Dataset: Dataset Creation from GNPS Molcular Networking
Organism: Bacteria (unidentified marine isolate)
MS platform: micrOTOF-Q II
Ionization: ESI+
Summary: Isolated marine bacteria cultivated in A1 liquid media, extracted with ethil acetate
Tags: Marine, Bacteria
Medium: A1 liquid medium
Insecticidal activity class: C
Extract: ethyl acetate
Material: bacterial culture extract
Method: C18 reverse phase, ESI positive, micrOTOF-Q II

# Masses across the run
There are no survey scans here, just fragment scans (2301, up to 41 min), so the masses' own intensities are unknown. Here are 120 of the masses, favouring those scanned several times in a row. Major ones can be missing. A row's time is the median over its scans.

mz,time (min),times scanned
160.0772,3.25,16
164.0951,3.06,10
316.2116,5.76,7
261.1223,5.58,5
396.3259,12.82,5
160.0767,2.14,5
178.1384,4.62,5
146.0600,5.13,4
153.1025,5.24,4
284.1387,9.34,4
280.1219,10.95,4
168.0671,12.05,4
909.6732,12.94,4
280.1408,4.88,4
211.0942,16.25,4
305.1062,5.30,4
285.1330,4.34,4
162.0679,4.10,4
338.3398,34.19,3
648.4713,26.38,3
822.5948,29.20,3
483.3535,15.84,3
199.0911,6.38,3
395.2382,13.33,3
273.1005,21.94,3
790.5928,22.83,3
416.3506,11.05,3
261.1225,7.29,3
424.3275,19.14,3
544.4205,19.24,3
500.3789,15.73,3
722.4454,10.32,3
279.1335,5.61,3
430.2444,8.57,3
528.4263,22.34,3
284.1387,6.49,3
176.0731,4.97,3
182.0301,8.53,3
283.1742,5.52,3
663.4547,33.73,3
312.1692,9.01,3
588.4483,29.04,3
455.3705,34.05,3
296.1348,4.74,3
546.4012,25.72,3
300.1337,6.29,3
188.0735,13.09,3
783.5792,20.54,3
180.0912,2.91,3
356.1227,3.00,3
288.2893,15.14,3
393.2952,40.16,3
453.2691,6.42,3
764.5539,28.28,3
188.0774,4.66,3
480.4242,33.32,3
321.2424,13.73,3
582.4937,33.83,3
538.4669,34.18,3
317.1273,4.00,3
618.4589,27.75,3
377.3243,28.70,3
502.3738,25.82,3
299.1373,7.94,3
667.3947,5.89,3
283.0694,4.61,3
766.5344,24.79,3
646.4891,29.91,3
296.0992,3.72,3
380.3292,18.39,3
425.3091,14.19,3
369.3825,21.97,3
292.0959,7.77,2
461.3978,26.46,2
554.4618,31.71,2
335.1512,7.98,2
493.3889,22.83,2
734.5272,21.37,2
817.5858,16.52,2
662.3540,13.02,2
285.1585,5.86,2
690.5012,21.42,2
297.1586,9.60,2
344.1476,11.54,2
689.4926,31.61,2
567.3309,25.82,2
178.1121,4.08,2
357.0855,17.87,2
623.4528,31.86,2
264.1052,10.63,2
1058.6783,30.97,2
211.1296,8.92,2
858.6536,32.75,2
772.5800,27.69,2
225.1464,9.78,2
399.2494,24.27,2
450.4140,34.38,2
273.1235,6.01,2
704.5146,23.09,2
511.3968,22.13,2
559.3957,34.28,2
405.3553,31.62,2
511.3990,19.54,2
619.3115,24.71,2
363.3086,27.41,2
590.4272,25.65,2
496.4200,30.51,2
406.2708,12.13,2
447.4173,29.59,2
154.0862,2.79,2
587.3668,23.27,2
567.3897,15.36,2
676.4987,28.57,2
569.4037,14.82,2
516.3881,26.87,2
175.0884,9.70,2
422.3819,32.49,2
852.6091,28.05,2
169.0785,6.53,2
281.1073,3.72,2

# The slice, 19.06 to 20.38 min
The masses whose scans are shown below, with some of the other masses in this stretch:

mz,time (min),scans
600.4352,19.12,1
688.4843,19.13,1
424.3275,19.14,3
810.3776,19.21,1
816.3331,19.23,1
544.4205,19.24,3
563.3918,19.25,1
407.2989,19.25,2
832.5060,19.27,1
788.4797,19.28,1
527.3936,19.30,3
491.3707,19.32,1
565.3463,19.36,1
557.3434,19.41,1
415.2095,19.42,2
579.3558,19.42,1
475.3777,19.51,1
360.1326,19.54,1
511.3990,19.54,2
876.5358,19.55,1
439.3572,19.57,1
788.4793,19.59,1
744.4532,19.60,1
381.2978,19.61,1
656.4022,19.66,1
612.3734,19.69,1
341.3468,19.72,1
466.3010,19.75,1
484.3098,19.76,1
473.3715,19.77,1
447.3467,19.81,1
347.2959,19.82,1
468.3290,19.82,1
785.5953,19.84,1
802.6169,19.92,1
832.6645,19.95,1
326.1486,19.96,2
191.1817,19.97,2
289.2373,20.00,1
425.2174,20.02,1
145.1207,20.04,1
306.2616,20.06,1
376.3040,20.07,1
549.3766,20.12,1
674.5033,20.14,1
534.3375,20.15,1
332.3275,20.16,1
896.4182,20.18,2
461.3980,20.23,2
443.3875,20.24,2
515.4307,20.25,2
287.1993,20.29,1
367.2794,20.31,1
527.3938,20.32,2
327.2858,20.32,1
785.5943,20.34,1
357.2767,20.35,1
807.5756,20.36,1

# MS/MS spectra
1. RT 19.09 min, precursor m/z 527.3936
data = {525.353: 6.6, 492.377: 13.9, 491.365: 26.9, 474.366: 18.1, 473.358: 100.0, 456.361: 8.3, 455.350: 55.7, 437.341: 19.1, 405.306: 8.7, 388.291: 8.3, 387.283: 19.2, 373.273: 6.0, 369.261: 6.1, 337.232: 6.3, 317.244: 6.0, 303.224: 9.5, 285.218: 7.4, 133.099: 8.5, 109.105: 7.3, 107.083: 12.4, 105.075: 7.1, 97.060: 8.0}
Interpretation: Mass differences fit 2 H2O to 491.365, 3 H2O to 473.358. Best ion formula, uncertain: C30H55O7+.

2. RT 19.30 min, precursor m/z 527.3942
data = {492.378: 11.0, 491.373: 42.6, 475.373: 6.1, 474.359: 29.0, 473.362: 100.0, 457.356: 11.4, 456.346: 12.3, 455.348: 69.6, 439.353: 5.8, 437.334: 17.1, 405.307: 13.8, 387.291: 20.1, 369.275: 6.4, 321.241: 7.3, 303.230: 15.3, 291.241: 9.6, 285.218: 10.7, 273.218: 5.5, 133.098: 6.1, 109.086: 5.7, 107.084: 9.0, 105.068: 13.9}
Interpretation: Mass differences fit 2 H2O to 491.373, 3 H2O to 473.362. Best ion formula, uncertain: C30H55O7+.

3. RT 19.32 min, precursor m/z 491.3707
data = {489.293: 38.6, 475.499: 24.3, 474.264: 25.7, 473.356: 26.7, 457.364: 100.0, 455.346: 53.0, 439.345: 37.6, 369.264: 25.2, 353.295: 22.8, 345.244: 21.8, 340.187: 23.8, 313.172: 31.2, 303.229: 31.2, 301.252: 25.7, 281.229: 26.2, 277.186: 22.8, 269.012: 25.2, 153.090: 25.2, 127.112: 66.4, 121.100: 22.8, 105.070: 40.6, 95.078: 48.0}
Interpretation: Mass differences fit H2O to 473.356, 2 H2O to 455.346. Best ion formula, uncertain: C30H51O5+. This ion alone may not settle the call.

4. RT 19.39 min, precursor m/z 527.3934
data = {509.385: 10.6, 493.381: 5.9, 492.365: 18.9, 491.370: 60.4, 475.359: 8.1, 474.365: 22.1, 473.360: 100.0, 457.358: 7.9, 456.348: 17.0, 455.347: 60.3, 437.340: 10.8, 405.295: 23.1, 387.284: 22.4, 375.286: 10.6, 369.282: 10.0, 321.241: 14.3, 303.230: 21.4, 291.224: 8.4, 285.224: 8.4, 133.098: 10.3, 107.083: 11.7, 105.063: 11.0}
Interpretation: Mass differences fit 2 H2O to 491.370, 3 H2O to 473.360. Best ion formula, uncertain: C30H55O7+.

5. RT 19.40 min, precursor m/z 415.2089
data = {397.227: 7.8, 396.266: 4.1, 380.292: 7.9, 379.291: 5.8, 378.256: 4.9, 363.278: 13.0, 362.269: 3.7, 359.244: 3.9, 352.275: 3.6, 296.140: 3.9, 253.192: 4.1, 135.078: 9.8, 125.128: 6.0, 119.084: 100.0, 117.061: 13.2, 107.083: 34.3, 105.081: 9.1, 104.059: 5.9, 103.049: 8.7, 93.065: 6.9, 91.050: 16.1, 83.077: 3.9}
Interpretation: Tentatively CC(=O)OCC(=CC(=O)O)CCC1C(C=O)=CC(O)C2C(C)(C)CCCC12C or a related isomer (C22H32O6, [M+Na]+). Class: Prenol lipids.
Structure candidates for C22H32O6 [M+Na]+, most likely first:
CC(=O)OCC(=CC(=O)O)CCC1C(C=O)=CC(O)C2C(C)(C)CCCC12C (44%)
none of these (56%)

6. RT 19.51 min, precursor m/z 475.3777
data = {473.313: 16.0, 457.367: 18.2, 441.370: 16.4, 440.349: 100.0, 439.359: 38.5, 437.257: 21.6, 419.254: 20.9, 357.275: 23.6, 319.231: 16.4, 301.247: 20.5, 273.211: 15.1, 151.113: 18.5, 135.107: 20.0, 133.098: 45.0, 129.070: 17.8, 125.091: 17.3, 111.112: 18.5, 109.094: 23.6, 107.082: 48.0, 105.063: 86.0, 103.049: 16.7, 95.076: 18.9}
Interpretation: Mass differences fit H2O to 457.367. Best ion formula, uncertain: C30H51O4+. Much of the strong signal is not assigned to this ion.

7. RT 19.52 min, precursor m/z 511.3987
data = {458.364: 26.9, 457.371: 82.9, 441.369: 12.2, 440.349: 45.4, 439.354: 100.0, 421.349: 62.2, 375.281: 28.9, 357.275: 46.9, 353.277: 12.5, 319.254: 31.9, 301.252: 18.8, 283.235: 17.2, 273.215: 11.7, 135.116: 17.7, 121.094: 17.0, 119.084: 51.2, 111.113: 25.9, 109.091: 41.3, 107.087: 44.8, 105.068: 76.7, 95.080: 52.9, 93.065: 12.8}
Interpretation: Best ion formula, uncertain: C30H55O6+.

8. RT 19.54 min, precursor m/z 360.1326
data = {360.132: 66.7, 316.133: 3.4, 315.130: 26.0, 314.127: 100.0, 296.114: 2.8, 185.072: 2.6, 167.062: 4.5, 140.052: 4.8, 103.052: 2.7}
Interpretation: Mass differences fit CH2O2 to 314.127. Tentatively O=C(NC(Cc1ccccc1)C(=O)O)c1nccc2c1[nH]c1ccccc12 (C21H17N3O3, [M+H]+).
Structure candidates for C21H17N3O3 [M+H]+, most likely first:
O=C(NC(Cc1ccccc1)C(=O)O)c1nccc2c1[nH]c1ccccc12 (65%)
O=C(NC(Cc1ccccc1)C(=O)O)c1cc2c(cn1)[nH]c1ccccc12 (4%)
none of these (31%)

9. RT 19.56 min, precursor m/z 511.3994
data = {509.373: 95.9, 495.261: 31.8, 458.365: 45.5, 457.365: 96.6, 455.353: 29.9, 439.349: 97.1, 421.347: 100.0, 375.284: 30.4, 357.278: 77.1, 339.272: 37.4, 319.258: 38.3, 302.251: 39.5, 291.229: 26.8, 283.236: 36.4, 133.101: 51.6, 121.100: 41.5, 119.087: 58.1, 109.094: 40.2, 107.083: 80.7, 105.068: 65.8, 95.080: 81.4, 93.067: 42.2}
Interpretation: Mass differences fit 3 H2O to 457.365.

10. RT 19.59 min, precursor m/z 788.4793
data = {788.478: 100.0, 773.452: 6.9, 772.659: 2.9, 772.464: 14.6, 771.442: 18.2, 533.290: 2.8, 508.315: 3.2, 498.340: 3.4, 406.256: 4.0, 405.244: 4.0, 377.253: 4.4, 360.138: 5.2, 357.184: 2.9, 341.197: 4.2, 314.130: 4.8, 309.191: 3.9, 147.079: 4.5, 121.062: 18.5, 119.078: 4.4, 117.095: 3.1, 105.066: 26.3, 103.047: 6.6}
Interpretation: Mass differences fit NH3 to 771.442.

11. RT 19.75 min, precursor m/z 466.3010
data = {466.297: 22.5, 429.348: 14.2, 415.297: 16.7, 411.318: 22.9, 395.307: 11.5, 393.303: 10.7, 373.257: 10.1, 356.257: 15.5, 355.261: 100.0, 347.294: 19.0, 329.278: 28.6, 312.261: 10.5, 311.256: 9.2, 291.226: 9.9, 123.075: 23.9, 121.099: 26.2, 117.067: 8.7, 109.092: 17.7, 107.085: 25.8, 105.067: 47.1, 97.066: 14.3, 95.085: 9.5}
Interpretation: The ion is C26H44NO4S+. This ion alone may not settle the call.

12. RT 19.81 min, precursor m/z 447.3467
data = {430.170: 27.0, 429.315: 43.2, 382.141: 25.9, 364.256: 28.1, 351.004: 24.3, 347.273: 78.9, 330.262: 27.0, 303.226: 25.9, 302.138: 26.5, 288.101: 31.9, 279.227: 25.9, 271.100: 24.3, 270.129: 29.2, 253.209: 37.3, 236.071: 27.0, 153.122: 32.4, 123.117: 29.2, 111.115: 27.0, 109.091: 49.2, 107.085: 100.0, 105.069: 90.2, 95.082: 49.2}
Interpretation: Low-mass fragments fit 123.117 C9H15+, 111.115 C8H15+.

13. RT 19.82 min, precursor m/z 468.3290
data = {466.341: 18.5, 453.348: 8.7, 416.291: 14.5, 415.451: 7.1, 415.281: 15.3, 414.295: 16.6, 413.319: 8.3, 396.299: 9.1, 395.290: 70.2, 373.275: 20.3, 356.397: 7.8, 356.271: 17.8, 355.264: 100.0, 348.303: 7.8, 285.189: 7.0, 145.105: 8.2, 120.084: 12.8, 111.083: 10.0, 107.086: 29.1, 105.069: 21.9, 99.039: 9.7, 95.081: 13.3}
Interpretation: Mass differences fit 3 H2O to 414.295. Low-mass fragments fit 107.086 C8H11+.

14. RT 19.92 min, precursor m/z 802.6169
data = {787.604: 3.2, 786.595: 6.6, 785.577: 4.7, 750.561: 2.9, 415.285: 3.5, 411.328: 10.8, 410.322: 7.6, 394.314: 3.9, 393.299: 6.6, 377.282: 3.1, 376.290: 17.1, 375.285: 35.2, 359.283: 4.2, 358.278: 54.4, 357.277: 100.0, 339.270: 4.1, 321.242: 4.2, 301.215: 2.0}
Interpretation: Best ion formula, uncertain: C48H84NO8+. This ion alone may not settle the call.

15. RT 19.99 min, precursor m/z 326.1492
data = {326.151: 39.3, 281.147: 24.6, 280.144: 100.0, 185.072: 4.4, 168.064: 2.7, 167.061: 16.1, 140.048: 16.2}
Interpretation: Ion C18H20N3O3+, likely [M+H]+ of C18H19N3O3; structure open.
Structure candidates for C18H19N3O3 [M+H]+, most likely first:
CC(C)CC(NC(=O)c1cc2c(cn1)[nH]c1ccccc12)C(=O)O (9%)
CCC(C)C(NC(=O)c1cc2c(cn1)[nH]c1ccccc12)C(=O)O (5%)
none of these (86%)

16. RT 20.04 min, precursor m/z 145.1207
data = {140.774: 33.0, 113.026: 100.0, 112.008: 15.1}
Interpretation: Best ion formula, uncertain: C8H17O2+. This scan alone may not settle the call. Much of the strong signal is not assigned to this ion.

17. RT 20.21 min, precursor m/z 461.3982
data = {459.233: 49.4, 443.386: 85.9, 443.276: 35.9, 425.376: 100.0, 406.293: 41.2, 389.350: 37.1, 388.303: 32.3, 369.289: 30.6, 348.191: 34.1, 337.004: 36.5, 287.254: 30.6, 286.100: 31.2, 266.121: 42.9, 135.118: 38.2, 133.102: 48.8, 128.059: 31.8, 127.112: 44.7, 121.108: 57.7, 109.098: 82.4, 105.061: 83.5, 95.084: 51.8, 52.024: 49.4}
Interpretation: Mass differences fit H2O to 443.386, 2 H2O to 425.376. The ion is C30H53O3+. Much of the strong signal is not assigned to this ion.

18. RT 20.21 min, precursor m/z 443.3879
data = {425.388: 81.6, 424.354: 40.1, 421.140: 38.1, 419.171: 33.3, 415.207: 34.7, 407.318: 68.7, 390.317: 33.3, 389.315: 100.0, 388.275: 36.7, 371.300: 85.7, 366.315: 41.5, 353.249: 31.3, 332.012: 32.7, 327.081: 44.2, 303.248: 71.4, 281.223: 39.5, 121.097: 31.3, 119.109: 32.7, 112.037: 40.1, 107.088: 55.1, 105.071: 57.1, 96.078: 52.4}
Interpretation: Best ion formula, uncertain: C30H51O2+. This ion alone may not settle the call. Much of the strong signal is not assigned to this ion.

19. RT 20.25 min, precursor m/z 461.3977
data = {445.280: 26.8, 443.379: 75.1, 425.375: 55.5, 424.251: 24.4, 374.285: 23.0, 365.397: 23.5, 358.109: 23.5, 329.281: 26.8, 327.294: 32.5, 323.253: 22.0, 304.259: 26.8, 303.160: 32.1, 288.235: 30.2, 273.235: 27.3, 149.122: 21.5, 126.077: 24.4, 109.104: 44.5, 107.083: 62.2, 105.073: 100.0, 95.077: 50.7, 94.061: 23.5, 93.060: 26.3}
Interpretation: Mass differences fit 2 H2O to 425.375. Best ion formula, uncertain: C30H53O3+. Much of the strong signal is not assigned to this ion.

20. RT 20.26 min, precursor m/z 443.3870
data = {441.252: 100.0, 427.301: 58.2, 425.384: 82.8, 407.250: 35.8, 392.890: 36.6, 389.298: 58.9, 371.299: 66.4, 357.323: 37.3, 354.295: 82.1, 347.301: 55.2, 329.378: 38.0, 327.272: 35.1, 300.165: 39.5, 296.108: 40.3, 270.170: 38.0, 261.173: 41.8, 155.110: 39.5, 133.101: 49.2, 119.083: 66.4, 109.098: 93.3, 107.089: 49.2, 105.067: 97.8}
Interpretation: Best ion formula, uncertain: C30H51O2+. This ion alone may not settle the call. Much of the strong signal is not assigned to this ion.

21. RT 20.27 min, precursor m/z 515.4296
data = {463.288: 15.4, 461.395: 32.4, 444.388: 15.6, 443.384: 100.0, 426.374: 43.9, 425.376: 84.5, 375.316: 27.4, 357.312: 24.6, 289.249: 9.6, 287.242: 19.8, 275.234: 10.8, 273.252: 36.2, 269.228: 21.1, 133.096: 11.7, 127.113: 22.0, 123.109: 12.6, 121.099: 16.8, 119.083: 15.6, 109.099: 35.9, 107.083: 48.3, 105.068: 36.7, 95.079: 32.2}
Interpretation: Mass differences fit 3 H2O to 461.395.

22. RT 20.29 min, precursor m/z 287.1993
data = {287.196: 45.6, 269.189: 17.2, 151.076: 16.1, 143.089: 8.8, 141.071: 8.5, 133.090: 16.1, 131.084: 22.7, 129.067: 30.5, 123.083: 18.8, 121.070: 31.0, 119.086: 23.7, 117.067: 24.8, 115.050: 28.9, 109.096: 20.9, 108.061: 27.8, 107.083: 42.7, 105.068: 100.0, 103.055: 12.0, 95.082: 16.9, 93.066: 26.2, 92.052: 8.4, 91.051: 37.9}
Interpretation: Mass differences fit H2O to 269.189. Ion C19H27O2+, likely [M+H]+ of C19H26O2; structure open.

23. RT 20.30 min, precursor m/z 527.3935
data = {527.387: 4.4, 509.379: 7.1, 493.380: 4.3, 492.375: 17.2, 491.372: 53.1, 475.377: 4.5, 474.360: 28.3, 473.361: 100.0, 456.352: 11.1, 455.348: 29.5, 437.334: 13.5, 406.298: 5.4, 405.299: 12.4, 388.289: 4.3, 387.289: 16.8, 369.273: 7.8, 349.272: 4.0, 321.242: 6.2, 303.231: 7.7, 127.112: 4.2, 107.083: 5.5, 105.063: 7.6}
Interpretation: Mass differences fit 2 H2O to 491.372, 3 H2O to 473.361. Best ion formula, uncertain: C30H55O7+.

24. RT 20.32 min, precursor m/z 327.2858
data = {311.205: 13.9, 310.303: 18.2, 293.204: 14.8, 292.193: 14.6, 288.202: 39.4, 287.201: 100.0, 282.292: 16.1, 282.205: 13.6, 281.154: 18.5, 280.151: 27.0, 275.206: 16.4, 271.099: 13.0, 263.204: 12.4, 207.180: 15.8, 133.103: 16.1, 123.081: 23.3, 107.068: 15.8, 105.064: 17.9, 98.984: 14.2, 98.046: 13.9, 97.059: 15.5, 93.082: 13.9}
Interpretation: Low-mass fragments fit 107.068 C4H11O3+, 105.064 C3H9N2O2+.

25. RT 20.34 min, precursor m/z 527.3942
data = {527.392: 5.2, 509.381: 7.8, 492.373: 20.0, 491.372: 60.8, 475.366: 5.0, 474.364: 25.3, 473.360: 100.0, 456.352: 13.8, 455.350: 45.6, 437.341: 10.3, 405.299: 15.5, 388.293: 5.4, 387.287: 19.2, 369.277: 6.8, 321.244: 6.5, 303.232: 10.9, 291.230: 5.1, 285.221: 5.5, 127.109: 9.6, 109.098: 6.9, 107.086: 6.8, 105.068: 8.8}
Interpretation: Mass differences fit 2 H2O to 491.372, 3 H2O to 473.360. Best ion formula, uncertain: C30H55O7+.

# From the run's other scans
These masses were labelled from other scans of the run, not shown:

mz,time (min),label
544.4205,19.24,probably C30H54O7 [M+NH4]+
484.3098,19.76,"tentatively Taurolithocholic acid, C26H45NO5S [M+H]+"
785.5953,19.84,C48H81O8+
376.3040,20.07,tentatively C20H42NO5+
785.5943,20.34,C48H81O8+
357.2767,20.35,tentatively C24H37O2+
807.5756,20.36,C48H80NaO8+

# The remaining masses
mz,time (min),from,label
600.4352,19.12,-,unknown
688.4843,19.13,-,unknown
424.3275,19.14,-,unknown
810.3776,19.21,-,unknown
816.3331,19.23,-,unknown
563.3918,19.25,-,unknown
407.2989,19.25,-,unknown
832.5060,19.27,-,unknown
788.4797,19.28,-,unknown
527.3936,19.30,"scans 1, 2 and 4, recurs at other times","tentatively C30H55O7+ (perhaps background, or a peak's tail)"
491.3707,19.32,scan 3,tentatively C30H51O5+
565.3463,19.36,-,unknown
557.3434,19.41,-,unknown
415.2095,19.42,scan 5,"tentatively CC(=O)OCC(=CC(=O)O)CCC1C(C=O)=CC(O)C2C(C)(C)CCCC12C or an isomer, C22H32O6 [M+Na]+"
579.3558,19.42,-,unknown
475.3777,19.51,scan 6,tentatively C30H51O4+ (the spectrum may be mixed)
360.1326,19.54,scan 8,"tentatively O=C(NC(Cc1ccccc1)C(=O)O)c1nccc2c1[nH]c1ccccc12, C21H17N3O3 [M+H]+"
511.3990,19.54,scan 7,tentatively C30H55O6+
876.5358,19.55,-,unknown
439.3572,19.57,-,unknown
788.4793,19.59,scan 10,unknown
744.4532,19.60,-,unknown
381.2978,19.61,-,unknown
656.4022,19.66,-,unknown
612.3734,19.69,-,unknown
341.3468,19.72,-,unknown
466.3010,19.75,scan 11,probably C26H44NO4S+
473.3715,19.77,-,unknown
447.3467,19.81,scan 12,unknown
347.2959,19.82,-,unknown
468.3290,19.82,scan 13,unknown
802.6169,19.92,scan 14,tentatively C48H84NO8+
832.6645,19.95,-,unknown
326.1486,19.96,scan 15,probably C18H19N3O3 [M+H]+
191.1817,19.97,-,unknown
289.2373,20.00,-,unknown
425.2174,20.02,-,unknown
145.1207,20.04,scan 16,tentatively C8H17O2+ (the spectrum may be mixed)
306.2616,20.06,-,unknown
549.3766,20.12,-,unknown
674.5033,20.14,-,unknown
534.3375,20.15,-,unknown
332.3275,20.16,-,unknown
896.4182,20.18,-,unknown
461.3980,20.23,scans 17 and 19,probably C30H53O3+ (the spectrum may be mixed)
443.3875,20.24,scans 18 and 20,tentatively C30H51O2+ (the spectrum may be mixed)
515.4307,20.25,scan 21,unknown
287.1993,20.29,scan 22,probably C19H26O2 [M+H]+
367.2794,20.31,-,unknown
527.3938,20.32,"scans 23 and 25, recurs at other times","tentatively C30H55O7+ (perhaps background, or a peak's tail)"
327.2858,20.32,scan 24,unknown